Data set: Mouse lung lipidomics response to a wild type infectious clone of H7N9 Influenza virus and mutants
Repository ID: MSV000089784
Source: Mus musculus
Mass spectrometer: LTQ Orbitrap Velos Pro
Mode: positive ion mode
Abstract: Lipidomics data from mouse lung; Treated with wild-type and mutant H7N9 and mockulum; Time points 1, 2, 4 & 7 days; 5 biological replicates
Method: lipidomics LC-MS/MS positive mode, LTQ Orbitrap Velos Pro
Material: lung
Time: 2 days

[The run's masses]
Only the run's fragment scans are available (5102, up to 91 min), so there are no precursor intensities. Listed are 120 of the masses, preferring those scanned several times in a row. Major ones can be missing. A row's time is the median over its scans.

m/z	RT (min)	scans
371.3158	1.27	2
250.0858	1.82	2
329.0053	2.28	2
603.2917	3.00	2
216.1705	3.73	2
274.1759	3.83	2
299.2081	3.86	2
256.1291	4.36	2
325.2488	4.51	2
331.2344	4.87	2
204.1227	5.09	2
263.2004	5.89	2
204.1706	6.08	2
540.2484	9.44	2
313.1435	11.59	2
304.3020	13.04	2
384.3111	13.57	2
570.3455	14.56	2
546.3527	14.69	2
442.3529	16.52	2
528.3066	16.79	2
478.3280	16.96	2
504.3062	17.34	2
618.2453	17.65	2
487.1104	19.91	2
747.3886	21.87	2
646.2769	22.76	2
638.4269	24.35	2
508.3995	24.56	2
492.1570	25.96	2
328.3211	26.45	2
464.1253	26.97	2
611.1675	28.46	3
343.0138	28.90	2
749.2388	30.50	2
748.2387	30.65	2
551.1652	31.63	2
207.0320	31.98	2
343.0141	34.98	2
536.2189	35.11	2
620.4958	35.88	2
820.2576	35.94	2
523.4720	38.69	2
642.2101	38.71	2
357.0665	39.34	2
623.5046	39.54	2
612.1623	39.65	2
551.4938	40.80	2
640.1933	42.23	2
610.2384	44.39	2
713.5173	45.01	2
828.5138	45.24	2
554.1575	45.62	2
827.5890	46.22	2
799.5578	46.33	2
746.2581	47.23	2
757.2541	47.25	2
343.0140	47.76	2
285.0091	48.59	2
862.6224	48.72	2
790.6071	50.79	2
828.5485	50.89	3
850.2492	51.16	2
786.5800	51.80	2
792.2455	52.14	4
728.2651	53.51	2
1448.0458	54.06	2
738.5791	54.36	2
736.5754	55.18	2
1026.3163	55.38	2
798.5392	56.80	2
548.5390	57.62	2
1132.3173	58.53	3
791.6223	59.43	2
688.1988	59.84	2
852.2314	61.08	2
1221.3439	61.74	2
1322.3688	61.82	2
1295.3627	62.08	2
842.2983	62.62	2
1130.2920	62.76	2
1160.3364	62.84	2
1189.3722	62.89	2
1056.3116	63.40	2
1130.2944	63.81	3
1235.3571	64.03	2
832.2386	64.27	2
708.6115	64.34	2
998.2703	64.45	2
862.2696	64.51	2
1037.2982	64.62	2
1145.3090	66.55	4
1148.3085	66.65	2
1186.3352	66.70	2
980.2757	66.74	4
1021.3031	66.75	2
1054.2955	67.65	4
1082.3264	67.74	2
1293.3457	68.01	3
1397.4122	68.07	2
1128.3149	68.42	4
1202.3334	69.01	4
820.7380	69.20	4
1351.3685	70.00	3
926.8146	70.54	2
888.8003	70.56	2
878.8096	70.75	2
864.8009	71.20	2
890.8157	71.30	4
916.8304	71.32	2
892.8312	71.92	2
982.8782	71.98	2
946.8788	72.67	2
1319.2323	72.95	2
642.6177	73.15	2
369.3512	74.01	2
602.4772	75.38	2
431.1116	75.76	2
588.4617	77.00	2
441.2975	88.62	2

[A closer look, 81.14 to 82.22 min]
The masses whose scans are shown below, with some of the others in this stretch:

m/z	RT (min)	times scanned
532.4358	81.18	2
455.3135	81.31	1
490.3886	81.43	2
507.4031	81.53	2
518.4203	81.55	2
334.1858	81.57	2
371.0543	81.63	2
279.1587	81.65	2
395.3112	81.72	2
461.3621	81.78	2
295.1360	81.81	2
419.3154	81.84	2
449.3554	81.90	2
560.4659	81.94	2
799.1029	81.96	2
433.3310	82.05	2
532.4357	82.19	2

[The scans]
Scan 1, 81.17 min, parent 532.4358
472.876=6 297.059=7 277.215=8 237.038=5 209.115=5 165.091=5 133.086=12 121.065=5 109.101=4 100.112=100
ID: Ion formula probably C33H58NO4+. A better scan would help confirm this. Confidence 0.80.
Annotated peaks: 165.091 = C10H13O2+; 121.065 = C8H9O+; 109.101 = C8H13+; 100.112 = C6H14N+

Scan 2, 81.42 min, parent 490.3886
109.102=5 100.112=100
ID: Ion formula probably C30H52NO4+. A better scan would help confirm this. Confidence 0.83.
Ranked candidates for C30H48O4 [M+NH4]+: Hederagenin, CC1(C)CCC2(C(=O)O)CCC3(C)C(=CCC4C5(C)CCC(O)C(C)(CO)C5CCC43C)C2C1 0.08; Maslinic acid, CC1(C)CCC2(C(=O)O)CCC3(C)C(=CCC4C5(C)CC(O)C(O)C(C)(C)C5CCC43C)C2C1 0.03; Corosolic acid, CC1CCC2(C(=O)O)CCC3(C)C(=CCC4C5(C)CC(O)C(O)C(C)(C)C5CCC43C)C2C1C 0.03; none of these 0.86
Annotated peaks: 109.102 = C8H13+; 100.112 = C6H14N+

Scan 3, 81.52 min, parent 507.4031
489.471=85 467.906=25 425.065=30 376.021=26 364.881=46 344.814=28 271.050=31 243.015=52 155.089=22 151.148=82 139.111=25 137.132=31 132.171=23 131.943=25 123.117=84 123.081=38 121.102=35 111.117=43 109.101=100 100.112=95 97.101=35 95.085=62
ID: Low-mass fragments fit 151.148 C11H19+, 123.117 C9H15+, 123.081 C8H11O+, 111.117 C8H15+, 109.101 C8H13+, 100.112 C6H14N+, 97.101 C7H13+, 95.085 C7H11+. No confident formula. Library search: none.

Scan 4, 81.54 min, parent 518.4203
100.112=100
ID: Ion formula probably C32H56NO4+. A better scan would help confirm this. Confidence 0.78.
Annotated peaks: 100.112 = C6H14N+

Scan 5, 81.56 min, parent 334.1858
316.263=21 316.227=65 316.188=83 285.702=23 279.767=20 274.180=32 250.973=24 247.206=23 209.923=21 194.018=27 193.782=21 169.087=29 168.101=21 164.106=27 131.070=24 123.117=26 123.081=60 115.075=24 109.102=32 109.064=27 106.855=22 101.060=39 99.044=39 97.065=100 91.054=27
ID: Low-mass fragments fit 123.117 C9H15+, 123.081 C8H11O+, 109.102 C8H13+, 101.060 C5H9O2+, 99.044 C5H7O2+, 97.065 C6H9O+, 91.054 C7H7+. Often a marker: 91.054 (benzyl or tropylium); isomers are possible. No confident formula. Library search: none.

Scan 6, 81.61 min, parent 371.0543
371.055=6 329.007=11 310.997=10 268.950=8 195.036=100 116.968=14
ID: Likely metal adduct ion. Confidence 0.78.

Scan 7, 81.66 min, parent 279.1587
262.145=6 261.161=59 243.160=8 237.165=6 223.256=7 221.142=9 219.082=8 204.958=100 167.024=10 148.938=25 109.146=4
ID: Ion formula probably C16H23O4+. Some main peaks are unassigned, so the spectrum may be mixed.

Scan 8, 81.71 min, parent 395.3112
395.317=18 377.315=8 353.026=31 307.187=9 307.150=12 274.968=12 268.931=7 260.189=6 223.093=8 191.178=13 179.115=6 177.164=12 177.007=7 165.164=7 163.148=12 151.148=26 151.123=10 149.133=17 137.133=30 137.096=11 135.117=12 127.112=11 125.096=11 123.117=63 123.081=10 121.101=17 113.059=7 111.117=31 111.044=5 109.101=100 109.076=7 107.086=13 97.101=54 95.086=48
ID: Low-mass fragments fit 165.164 C12H21+, 163.148 C12H19+, 151.148 C11H19+, 151.123 C9H15N2+, 149.133 C11H17+, 137.133 C10H17+, 135.117 C10H15+, 127.112 C8H15O+, 125.096 C8H13O+, 123.117 C9H15+, 123.081 C8H11O+, 121.101 C9H13+, 111.117 C8H15+, 111.044 C6H7O2+, 109.101 C8H13+, 109.076 C6H9N2+, 107.086 C8H11+, 97.101 C7H13+, 95.086 C7H11+. Formula candidates: C19H43N2O6+ 0.09. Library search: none.

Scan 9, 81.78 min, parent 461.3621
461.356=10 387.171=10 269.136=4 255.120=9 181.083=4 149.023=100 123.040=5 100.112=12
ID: Likely formula C29H48O4 ([M+H]+, ion C29H49O4+). Confidence 0.86. Likely class: Benzene and substituted derivatives. A better scan would help confirm this.
Ranked candidates for C29H48O4 [M+H]+: 1-O-decyl 2-O-undecyl benzene-1,2-dicarboxylate, CCCCCCCCCCCOC(=O)c1ccccc1C(=O)OCCCCCCCCCC 0.13; 2-henicosoxycarbonylbenzoic acid, CCCCCCCCCCCCCCCCCCCCCOC(=O)c1ccccc1C(=O)O 0.08; none of these 0.79
Annotated peaks: 149.023 = C8H5O3+

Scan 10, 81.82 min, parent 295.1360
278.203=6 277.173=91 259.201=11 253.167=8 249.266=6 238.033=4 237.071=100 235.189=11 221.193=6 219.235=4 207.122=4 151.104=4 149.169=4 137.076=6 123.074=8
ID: Likely siloxane background ion. A better scan would help confirm this. Confidence 0.93.

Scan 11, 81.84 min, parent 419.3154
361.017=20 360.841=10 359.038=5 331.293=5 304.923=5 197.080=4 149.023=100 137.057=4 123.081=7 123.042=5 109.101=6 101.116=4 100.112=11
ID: [M+H]+ of C26H42O4; a weak lead is Diisononyl phthalate, CC(C)CCCCCCOC(=O)c1ccccc1C(=O)OCCCCCCC(C)C or something close to it. Confidence 0.55.
Ranked candidates for C26H42O4 [M+H]+: Diisononyl phthalate, CC(C)CCCCCCOC(=O)c1ccccc1C(=O)OCCCCCCC(C)C 0.50; none of these 0.50
Annotated peaks: 197.080 = C10H13O4+; 149.023 = C8H5O3+; 123.081 = C8H11O+; 109.101 = C8H13+

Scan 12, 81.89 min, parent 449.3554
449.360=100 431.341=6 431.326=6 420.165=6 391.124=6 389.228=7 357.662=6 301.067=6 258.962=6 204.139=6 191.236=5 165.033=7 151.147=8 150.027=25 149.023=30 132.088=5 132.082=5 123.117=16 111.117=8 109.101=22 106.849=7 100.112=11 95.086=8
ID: Low-mass fragments fit 123.117 C9H15+, 111.117 C8H15+, 109.101 C8H13+, 100.112 C6H14N+, 95.086 C7H11+. No confident formula. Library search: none.

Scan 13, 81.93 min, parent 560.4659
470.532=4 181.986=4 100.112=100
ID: Ion formula probably C35H62NO4+. Confidence 0.73.
Annotated peaks: 100.112 = C6H14N+

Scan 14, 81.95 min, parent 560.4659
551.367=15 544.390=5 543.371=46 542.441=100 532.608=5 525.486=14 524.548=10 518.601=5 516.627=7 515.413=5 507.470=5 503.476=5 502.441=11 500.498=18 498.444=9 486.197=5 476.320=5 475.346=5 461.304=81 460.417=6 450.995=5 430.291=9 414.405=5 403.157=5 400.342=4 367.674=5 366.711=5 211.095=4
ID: Ion formula probably C35H62NO4+. A better scan would help confirm this. Some main peaks are unassigned, so the spectrum may be mixed.

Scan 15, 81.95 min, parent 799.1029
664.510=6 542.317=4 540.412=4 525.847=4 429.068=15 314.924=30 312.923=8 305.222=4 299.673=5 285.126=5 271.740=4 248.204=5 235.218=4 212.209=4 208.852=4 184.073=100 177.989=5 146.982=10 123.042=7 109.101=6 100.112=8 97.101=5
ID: Low-mass fragments fit 109.101 C8H13+, 100.112 C6H14N+. No confident formula. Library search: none.

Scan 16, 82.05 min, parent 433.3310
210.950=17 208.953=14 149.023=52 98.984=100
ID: Ion formula probably C27H45O4+. Some main peaks are unassigned, so the spectrum may be mixed.

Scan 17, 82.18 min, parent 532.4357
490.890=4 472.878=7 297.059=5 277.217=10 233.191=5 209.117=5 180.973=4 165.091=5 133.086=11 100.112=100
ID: Ion formula probably C33H58NO4+. A better scan would help confirm this. Confidence 0.76.
Annotated peaks: 277.217 = C18H29O2+; 209.117 = C12H17O3+; 165.091 = C10H13O2+; 100.112 = C6H14N+

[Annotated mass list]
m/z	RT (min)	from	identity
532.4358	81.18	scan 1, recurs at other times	tentatively C33H58NO4+ (perhaps background, or a peak's tail)
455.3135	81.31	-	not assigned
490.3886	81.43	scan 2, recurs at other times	tentatively C30H52NO4+ (perhaps background, or a peak's tail)
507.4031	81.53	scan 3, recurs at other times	not assigned (perhaps background, or a peak's tail)
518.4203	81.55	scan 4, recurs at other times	tentatively C32H56NO4+ (perhaps background, or a peak's tail)
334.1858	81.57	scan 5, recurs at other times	not assigned (perhaps background, or a peak's tail)
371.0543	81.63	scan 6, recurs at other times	probably a metal adduct ion (perhaps background, or a peak's tail)
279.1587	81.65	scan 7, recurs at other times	tentatively C16H23O4+ (the spectrum may be mixed) (perhaps background, or a peak's tail)
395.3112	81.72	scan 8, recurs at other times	not assigned (perhaps background, or a peak's tail)
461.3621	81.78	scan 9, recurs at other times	probably C29H48O4 [M+H]+ (perhaps background, or a peak's tail)
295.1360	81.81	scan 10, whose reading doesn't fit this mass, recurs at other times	not assigned (perhaps background, or a peak's tail)
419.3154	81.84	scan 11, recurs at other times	tentatively Diisononyl phthalate or an isomer, C26H42O4 [M+H]+, usually a lab contaminant (perhaps background, or a peak's tail)
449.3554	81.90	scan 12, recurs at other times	not assigned (perhaps background, or a peak's tail)
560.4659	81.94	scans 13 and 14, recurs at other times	tentatively C35H62NO4+ (perhaps background, or a peak's tail)
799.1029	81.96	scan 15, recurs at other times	not assigned (perhaps background, or a peak's tail)
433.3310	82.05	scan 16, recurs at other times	tentatively C27H45O4+ (the spectrum may be mixed) (perhaps background, or a peak's tail)
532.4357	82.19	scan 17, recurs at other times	tentatively C33H58NO4+ (perhaps background, or a peak's tail)